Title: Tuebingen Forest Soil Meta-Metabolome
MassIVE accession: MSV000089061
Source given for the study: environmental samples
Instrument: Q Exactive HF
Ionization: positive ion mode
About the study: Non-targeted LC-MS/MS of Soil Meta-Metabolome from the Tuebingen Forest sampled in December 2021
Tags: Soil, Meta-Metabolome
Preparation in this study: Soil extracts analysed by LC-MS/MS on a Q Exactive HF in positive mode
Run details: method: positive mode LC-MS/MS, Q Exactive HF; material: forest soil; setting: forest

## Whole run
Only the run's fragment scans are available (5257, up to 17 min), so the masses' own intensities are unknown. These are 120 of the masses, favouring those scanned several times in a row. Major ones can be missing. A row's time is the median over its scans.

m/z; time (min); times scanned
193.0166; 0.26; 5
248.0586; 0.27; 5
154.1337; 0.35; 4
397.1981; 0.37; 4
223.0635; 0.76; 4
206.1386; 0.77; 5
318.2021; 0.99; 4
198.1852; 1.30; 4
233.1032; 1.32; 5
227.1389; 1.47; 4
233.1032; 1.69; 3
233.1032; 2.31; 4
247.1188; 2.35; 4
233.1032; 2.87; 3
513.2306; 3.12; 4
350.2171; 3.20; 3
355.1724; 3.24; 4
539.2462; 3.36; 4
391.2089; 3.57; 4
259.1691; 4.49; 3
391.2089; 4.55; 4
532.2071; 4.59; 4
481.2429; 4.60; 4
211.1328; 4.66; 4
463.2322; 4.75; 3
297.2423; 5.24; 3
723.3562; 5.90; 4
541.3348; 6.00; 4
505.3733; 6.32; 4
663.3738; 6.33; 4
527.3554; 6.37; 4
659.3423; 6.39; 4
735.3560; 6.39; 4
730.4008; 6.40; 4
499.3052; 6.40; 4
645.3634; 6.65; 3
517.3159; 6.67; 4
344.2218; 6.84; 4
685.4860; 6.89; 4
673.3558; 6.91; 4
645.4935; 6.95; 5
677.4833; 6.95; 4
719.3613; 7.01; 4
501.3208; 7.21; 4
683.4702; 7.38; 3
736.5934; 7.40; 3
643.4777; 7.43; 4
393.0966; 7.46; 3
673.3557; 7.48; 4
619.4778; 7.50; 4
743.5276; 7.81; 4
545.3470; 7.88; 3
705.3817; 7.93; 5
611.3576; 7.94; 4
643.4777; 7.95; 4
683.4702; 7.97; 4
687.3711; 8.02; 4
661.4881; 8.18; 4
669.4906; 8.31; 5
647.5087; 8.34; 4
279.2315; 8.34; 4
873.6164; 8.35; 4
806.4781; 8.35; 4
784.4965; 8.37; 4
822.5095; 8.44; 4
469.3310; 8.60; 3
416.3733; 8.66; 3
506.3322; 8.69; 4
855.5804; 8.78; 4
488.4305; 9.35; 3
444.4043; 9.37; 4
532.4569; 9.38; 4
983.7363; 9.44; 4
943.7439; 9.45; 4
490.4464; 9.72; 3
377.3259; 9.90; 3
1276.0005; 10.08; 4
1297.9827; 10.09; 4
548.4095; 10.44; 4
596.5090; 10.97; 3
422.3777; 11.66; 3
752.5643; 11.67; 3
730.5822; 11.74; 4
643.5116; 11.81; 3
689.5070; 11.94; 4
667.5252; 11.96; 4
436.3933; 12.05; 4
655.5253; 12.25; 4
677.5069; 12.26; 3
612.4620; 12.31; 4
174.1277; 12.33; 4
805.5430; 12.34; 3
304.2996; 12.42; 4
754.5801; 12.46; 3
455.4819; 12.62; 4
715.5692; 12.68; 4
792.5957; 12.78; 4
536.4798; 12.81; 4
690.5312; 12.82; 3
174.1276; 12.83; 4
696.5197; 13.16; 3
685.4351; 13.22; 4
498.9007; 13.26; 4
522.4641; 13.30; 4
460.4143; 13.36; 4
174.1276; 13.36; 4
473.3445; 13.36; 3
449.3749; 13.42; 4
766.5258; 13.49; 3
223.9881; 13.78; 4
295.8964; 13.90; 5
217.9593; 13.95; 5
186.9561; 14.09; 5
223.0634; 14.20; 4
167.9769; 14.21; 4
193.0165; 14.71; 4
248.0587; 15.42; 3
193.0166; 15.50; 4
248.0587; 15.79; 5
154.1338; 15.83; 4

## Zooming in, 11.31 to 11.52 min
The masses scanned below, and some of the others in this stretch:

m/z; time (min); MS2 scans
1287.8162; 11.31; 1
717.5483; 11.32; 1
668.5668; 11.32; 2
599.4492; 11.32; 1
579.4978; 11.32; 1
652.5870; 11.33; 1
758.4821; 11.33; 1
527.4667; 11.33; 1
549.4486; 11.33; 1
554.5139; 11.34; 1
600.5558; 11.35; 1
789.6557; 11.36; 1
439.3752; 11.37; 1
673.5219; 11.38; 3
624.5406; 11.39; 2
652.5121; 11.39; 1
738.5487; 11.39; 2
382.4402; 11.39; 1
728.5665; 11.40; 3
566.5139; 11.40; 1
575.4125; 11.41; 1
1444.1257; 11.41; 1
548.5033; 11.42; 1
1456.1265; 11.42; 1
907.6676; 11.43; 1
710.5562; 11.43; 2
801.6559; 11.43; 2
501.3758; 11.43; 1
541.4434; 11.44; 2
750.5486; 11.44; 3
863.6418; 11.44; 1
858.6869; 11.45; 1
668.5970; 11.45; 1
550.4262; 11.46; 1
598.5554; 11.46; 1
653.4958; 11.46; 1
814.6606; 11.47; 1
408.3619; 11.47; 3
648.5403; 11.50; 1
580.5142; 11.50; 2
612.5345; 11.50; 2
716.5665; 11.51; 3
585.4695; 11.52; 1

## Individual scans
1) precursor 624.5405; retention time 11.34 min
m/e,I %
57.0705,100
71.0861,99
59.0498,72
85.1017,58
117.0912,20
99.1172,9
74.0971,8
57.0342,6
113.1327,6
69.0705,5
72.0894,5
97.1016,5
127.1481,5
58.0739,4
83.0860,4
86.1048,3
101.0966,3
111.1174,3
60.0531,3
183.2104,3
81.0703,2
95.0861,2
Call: Best ion formula, uncertain: C34H74NO8+.
Fragment ions: 127.1481 = C9H19+; 117.0912 = C6H13O2+; 113.1327 = C8H17+; 99.1172 = C7H15+; 97.1016 = C7H13+; 85.1017 = C6H13+; 71.0861 = C5H11+; 69.0705 = C5H9+; 59.0498 = C3H7O+; 57.0705 = C4H9+; 57.0342 = C3H5O+
Candidates for C34H70O8 [M+NH4]+, with the chance of each: CCCCCCCCCCCCCCCOCC(C)OCC(C)OCC(C)OCC(C)OCC(C)OCCOCCO (6%); CCCCCCCCCCCCCOCC(C)OCC(C)OCC(C)OCC(C)OCC(C)OCC(C)OCC(C)O (in silico) (6%); CCCCCCCCCCCCCCCCOCC(C)OCC(C)OCC(C)OCC(C)OCCOCCOCCO (in silico) (5%); none of these (83%)

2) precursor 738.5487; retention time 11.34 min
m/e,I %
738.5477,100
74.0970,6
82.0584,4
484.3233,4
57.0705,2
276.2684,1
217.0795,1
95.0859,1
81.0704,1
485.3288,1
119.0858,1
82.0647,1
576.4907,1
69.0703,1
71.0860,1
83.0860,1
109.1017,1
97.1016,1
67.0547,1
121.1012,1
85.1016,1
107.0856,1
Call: Best ion formula, uncertain: C40H77NNaO9+. Another ion of the same compound would help confirm this.
Fragment ions: 738.5477 = C40H77NNaO9+ precursor; 276.2684 = C19H34N+; 119.0858 = C9H11+; 109.1017 = C8H13+; 107.0856 = C8H11+; 97.1016 = C7H13+; 95.0859 = C7H11+; 85.1016 = C6H13+; 83.0860 = C6H11+; 82.0647 = C5H8N+; 81.0704 = C6H9+; 74.0970 = C4H12N+; 71.0860 = C5H11+; 69.0703 = C5H9+; 67.0547 = C5H7+; 57.0705 = C4H9+

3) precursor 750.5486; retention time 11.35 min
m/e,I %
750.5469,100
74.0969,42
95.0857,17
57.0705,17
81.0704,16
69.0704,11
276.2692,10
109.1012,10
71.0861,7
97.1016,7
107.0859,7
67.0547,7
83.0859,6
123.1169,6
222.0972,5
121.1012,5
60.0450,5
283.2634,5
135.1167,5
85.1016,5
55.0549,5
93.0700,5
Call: Tentatively the lipid HexCer 35:2;O3 (C41H77NO9, [M+Na]+). A better scan would help confirm this.
Fragment ions: 750.5469 = C41H77NNaO9+ precursor; 283.2634 = C18H35O2+; 276.2692 = C19H34N+; 222.0972 = C8H16NO6+; 109.1012 = C8H13+; 107.0859 = C8H11+; 97.1016 = C7H13+; 95.0857 = C7H11+; 93.0700 = C7H9+; 85.1016 = C6H13+; 83.0859 = C6H11+; 81.0704 = C6H9+; 74.0969 = C4H12N+; 71.0861 = C5H11+; 69.0704 = C5H9+; 67.0547 = C5H7+; 60.0450 = C2H6NO+; 57.0705 = C4H9+; 55.0549 = C4H7+

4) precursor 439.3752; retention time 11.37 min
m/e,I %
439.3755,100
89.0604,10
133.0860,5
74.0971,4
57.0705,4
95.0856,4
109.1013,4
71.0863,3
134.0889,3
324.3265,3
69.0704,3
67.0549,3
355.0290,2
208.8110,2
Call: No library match. No confident formula. Fragments with one fitting formula: 109.1013 C8H13+, 95.0856 C7H11+, 69.0704 C5H9+.

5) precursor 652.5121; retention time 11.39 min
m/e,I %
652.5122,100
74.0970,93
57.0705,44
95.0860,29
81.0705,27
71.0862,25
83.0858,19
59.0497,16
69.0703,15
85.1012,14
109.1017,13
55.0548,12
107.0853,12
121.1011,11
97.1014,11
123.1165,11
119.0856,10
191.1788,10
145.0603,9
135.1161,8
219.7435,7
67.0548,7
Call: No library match. No confident formula. Fragments with one fitting formula: 119.0856 C9H11+, 109.1017 C8H13+, 107.0853 C8H11+, 97.1014 C7H13+, 95.0860 C7H11+, 85.1012 C6H13+, 83.0858 C6H11+, 69.0703 C5H9+, 59.0497 C3H7O+, 55.0548 C4H7+.

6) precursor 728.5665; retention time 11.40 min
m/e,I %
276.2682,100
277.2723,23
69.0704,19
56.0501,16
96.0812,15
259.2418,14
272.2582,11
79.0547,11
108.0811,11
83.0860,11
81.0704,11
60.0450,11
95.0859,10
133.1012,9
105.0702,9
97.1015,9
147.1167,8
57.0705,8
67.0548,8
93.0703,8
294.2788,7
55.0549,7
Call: Appears at about the same time as scan 3, and together they fit one molecule, C41H77NO9, as [M+Na]+ there and [M+H]+ here. [M+H]+ of HexCer 35:2;O3, C41H77NO9.
Fragment ions: 294.2788 = C19H36NO+; 276.2682 = C19H34N+; 272.2582 = C16H34NO2+; 259.2418 = C19H31+; 108.0811 = C7H10N+; 105.0702 = C8H9+; 97.1015 = C7H13+; 96.0812 = C6H10N+; 95.0859 = C7H11+; 93.0703 = C7H9+; 83.0860 = C6H11+; 81.0704 = C6H9+; 79.0547 = C6H7+; 69.0704 = C5H9+; 67.0548 = C5H7+; 60.0450 = C2H6NO+; 57.0705 = C4H9+; 56.0501 = C3H6N+; 55.0549 = C4H7+

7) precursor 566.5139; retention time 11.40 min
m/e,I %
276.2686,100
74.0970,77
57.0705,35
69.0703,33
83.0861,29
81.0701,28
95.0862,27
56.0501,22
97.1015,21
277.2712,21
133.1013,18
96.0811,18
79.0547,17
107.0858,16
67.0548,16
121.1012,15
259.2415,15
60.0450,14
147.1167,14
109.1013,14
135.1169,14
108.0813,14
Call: Best ion formula, uncertain: C35H68NO4+.
Fragment ions: 276.2686 = C19H34N+; 259.2415 = C19H31+; 109.1013 = C8H13+; 107.0858 = C8H11+; 97.1015 = C7H13+; 95.0862 = C7H11+; 83.0861 = C6H11+; 81.0701 = C6H9+; 79.0547 = C6H7+; 69.0703 = C5H9+; 67.0548 = C5H7+; 57.0705 = C4H9+

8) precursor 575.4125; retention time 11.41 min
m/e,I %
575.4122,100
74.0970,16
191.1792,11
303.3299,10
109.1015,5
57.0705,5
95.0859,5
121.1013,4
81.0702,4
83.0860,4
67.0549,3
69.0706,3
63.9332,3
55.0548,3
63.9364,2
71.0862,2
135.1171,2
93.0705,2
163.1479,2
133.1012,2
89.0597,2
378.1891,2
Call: Best ion formula, uncertain: C29H60NaO9+. Likely class: Organooxygen compounds. Another ion of the same compound would help confirm this.
Fragment ions: 575.4122 = C29H60NaO9+ precursor; 191.1792 = C14H23+; 163.1479 = C12H19+; 109.1015 = C8H13+; 95.0859 = C7H11+; 93.0705 = C7H9+; 89.0597 = C4H9O2+; 83.0860 = C6H11+; 81.0702 = C6H9+; 71.0862 = C5H11+; 69.0706 = C5H9+; 67.0549 = C5H7+; 57.0705 = C4H9+; 55.0548 = C4H7+

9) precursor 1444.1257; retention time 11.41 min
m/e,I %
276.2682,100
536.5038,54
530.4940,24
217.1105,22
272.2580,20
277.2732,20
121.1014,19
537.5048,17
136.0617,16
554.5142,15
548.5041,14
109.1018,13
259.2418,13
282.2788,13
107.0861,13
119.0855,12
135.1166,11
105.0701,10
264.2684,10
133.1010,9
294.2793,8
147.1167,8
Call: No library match. No confident formula. Fragments with one fitting formula: 136.0617 C5H6N5+, 119.0855 C9H11+, 107.0861 C8H11+, 105.0701 C8H9+. Commonly read as 136.0617 (protonated adenine), though other structures fit.

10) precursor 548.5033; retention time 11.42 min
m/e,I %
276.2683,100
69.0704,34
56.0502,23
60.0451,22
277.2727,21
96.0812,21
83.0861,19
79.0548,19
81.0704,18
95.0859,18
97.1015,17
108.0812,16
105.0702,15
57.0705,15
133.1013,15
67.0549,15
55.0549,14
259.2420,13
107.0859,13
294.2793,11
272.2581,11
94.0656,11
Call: Ion formula C35H66NO3+; adduct and structure open.
Fragment ions: 294.2793 = C19H36NO+; 276.2683 = C19H34N+; 272.2581 = C16H34NO2+; 259.2420 = C19H31+; 108.0812 = C7H10N+; 107.0859 = C8H11+; 105.0702 = C8H9+; 97.1015 = C7H13+; 96.0812 = C6H10N+; 95.0859 = C7H11+; 94.0656 = C6H8N+; 83.0861 = C6H11+; 81.0704 = C6H9+; 79.0548 = C6H7+; 69.0704 = C5H9+; 67.0549 = C5H7+; 60.0451 = C2H6NO+; 57.0705 = C4H9+; 56.0502 = C3H6N+; 55.0549 = C4H7+

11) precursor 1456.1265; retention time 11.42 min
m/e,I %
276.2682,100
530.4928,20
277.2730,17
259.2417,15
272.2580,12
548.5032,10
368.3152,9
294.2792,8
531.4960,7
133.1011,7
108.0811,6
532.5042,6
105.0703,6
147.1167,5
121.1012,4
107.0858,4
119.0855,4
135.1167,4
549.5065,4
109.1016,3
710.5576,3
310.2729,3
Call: Elutes with scan 6, and together they fit one molecule, C41H77NO9, as [M+H]+ there and [2M+H]+ here. Tentatively the lipid HexCer 35:2;O3 (C41H77NO9, [2M+H]+). Another ion of the same compound would help confirm this.
Fragment ions: 368.3152 = C22H42NO3+; 294.2792 = C19H36NO+; 276.2682 = C19H34N+; 272.2580 = C16H34NO2+; 259.2417 = C19H31+; 119.0855 = C9H11+; 108.0811 = C7H10N+; 107.0858 = C8H11+; 105.0703 = C8H9+

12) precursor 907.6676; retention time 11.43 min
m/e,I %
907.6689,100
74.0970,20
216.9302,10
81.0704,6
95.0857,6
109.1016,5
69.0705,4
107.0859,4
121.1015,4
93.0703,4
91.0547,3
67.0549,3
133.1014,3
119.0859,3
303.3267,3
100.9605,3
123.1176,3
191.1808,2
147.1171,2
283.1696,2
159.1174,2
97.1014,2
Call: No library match. No confident formula. Fragments with one fitting formula: 119.0859 C9H11+, 109.1016 C8H13+, 107.0859 C8H11+, 97.1014 C7H13+, 95.0857 C7H11+, 93.0703 C7H9+, 91.0547 C7H7+, 81.0704 C6H9+. Commonly read as 91.0547 (benzyl or tropylium), though other structures fit.

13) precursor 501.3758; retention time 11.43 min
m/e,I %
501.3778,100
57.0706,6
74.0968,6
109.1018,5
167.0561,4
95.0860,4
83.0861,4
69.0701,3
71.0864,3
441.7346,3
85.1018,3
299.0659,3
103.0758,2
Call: Likely formula C26H54O7 ([M+Na]+, ion C26H54NaO7+). Another ion of the same compound would help confirm this.
Fragment ions: 501.3778 = C26H54NaO7+ precursor; 167.0561 = C5H11O6+; 109.1018 = C8H13+; 103.0758 = C5H11O2+; 95.0860 = C7H11+; 85.1018 = C6H13+; 83.0861 = C6H11+; 71.0864 = C5H11+; 69.0701 = C5H9+; 57.0706 = C4H9+

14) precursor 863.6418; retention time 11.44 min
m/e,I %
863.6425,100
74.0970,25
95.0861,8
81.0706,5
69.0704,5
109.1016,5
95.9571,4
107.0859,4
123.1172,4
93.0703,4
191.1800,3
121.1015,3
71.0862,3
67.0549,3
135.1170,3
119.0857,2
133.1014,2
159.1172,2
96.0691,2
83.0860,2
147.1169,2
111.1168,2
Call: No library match. No confident formula. Fragments with one fitting formula: 119.0857 C9H11+, 111.1168 C8H15+, 109.1016 C8H13+, 107.0859 C8H11+, 95.0861 C7H11+, 93.0703 C7H9+, 83.0860 C6H11+.

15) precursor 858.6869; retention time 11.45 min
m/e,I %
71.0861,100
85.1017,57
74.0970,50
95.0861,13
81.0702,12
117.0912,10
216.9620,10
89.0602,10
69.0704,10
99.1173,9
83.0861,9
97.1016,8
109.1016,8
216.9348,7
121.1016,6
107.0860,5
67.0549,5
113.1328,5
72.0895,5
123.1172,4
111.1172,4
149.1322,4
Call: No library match. No confident formula. Fragments with one fitting formula: 117.0912 C6H13O2+, 109.1016 C8H13+, 107.0860 C8H11+, 99.1173 C7H15+, 97.1016 C7H13+, 89.0602 C4H9O2+, 85.1017 C6H13+, 81.0702 C6H9+, 69.0704 C5H9+.

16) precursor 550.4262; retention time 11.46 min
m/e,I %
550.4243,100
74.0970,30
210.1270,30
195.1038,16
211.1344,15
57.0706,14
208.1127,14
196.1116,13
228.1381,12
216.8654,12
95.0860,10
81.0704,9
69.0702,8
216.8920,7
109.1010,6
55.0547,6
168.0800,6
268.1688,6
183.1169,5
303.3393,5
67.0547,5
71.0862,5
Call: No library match. No confident formula. Fragments with one fitting formula: 109.1010 C8H13+, 95.0860 C7H11+, 81.0704 C6H9+, 69.0702 C5H9+, 67.0547 C5H7+, 55.0547 C4H7+.

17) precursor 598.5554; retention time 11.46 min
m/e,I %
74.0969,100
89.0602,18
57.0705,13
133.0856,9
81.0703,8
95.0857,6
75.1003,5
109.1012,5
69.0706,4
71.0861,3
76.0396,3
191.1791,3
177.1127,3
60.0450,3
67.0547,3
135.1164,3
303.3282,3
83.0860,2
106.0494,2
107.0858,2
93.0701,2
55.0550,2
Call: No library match. Ranked ion formulas (unconfirmed): C40H72NO2+, score 0.78. If C40H72NO2+: fragments: 109.1012 C8H13+, 95.0857 C7H11+, 81.0703 C6H9+, 74.0969 C4H12N+, 69.0706 C5H9+, 57.0705 C4H9+.

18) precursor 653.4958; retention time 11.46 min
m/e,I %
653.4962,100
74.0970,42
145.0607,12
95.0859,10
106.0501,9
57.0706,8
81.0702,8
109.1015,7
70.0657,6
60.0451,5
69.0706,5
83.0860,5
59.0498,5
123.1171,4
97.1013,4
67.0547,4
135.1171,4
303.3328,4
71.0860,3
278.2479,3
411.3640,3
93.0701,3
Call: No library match. No confident formula. Fragments with one fitting formula: 145.0607 C5H9N2O3+, 109.1015 C8H13+, 106.0501 C3H8NO3+, 97.1013 C7H13+, 95.0859 C7H11+, 93.0701 C7H9+, 83.0860 C6H11+, 81.0702 C6H9+, 71.0860 C5H11+, 67.0547 C5H7+.

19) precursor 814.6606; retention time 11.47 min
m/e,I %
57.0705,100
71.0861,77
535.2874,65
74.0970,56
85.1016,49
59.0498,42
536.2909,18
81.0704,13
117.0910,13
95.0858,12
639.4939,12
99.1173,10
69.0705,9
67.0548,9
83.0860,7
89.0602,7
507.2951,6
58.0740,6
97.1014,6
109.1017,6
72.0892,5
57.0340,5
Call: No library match. No confident formula. Fragments with one fitting formula: 117.0910 C6H13O2+, 109.1017 C8H13+, 99.1173 C7H15+, 97.1014 C7H13+, 95.0858 C7H11+, 89.0602 C4H9O2+, 85.1016 C6H13+, 83.0860 C6H11+, 81.0704 C6H9+, 74.0970 C4H12N+, 57.0340 C3H5O+.

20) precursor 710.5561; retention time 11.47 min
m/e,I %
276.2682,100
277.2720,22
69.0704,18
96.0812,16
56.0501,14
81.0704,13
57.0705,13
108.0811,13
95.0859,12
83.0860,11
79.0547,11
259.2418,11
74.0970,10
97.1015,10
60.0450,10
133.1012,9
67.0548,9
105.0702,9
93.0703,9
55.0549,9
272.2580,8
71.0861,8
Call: Elutes with scan 6, and together they fit one molecule, C41H77NO9, as [M+H]+ there and [M+H-H2O]+ here. The ion is then C41H76NO8+.
Fragment ions: 276.2682 = C19H34N+; 272.2580 = C16H34NO2+; 259.2418 = C19H31+; 108.0811 = C7H10N+; 105.0702 = C8H9+; 97.1015 = C7H13+; 96.0812 = C6H10N+; 95.0859 = C7H11+; 93.0703 = C7H9+; 83.0860 = C6H11+; 81.0704 = C6H9+; 79.0547 = C6H7+; 74.0970 = C4H12N+; 71.0861 = C5H11+; 69.0704 = C5H9+; 67.0548 = C5H7+; 60.0450 = C2H6NO+; 57.0705 = C4H9+; 56.0501 = C3H6N+; 55.0549 = C4H7+

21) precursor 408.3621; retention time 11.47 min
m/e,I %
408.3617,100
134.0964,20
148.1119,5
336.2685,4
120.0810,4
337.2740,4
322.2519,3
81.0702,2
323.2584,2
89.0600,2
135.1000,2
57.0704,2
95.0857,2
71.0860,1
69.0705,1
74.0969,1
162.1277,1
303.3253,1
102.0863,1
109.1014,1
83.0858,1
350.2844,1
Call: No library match. Ranked ion formulas (unconfirmed): C29H46N+, score 0.50. If C29H46N+: fragment formulas: 336.2685 C24H34N+, 162.1277 C11H16N+, 148.1119 C10H14N+, 134.0964 C9H12N+, 120.0810 C8H10N+, 109.1014 C8H13+, 95.0857 C7H11+, 83.0858 C6H11+, 81.0702 C6H9+, 74.0969 C4H12N+, 71.0860 C5H11+, 69.0705 C5H9+, 57.0704 C4H9+.

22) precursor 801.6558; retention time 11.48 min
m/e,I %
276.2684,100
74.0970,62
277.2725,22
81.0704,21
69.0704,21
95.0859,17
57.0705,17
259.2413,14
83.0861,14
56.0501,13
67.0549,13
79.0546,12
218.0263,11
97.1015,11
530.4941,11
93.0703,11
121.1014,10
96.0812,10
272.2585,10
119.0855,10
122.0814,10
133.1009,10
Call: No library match. No confident formula. Fragments with one fitting formula: 122.0814 C4H12NO3+, 119.0855 C9H11+, 97.1015 C7H13+, 96.0812 C6H10N+, 95.0859 C7H11+, 93.0703 C7H9+, 83.0861 C6H11+, 79.0546 C6H7+.

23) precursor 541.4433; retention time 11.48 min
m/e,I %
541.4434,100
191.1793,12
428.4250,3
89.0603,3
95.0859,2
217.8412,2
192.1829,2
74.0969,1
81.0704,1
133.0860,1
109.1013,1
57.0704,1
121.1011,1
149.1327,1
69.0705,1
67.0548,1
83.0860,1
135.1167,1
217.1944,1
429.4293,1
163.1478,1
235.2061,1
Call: Likely formula C30H62O6 ([M+Na]+, ion C30H62NaO6+). Another ion of the same compound would help confirm this.
Fragment ions: 541.4434 = C30H62NaO6+ precursor; 235.2061 = C16H27O+; 217.1944 = C16H25+; 191.1793 = C14H23+; 163.1478 = C12H19+; 149.1327 = C11H17+; 109.1013 = C8H13+; 95.0859 = C7H11+; 83.0860 = C6H11+; 81.0704 = C6H9+; 69.0705 = C5H9+; 67.0548 = C5H7+; 57.0704 = C4H9+

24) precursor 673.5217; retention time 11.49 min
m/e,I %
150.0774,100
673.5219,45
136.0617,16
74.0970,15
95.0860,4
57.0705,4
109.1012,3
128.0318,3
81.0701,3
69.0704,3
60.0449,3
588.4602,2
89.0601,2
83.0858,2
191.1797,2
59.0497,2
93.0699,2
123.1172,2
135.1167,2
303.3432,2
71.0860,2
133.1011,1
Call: Ion formula C36H74NaO9+; adduct and structure open. Another ion of the same compound would help confirm this. Much of the strong signal is not assigned to this ion.

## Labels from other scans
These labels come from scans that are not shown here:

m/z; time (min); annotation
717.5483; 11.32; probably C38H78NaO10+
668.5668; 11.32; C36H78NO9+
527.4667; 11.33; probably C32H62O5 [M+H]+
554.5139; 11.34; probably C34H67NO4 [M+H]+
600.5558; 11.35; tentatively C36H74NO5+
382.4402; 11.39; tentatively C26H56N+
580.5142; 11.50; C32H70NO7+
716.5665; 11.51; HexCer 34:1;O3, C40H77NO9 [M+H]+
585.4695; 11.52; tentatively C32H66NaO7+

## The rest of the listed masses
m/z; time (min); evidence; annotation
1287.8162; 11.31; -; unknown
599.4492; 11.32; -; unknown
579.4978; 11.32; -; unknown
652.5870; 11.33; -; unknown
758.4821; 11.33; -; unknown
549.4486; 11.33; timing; probably [M+Na]+ of the molecule that gives 527.4667 (C32H62O5)
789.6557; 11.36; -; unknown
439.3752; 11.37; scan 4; unknown
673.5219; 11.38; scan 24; probably C36H74NaO9+ (the spectrum may be mixed)
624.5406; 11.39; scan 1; tentatively C34H74NO8+
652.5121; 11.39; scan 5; unknown
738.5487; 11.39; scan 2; tentatively C40H77NNaO9+
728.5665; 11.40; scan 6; HexCer 35:2;O3, C41H77NO9 [M+H]+
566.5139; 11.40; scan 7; tentatively C35H68NO4+
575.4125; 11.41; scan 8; tentatively C29H60NaO9+
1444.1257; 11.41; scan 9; unknown
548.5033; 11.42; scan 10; C35H66NO3+
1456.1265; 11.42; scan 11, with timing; probably [2M+H]+ of the molecule that gives 728.5665 (HexCer 35:2;O3)
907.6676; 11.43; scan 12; unknown
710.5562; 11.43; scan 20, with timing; probably [M+H-H2O]+ of the molecule that gives 728.5665 (HexCer 35:2;O3)
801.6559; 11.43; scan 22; unknown
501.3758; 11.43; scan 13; probably C26H54O7 [M+Na]+
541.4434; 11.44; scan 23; probably C30H62O6 [M+Na]+
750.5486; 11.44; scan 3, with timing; probably [M+Na]+ of the molecule that gives 728.5665 (HexCer 35:2;O3)
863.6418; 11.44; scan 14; unknown
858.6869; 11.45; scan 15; unknown
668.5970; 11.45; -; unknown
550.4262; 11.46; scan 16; unknown
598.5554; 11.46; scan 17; unknown
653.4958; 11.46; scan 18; unknown
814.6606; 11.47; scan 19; unknown
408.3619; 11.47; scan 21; unknown
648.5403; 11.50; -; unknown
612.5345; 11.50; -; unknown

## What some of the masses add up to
- At 11.33 min, 2 masses probably come from one molecule, C32H62O5: 527.4667 [M+H]+ and 549.4486 [M+Na]+.
- At 11.40 min, 4 masses probably come from one molecule, HexCer 35:2;O3 (C41H77NO9): 728.5665 [M+H]+, 750.5486 [M+Na]+, 710.5562 [M+H-H2O]+ and 1456.1265 [2M+H]+.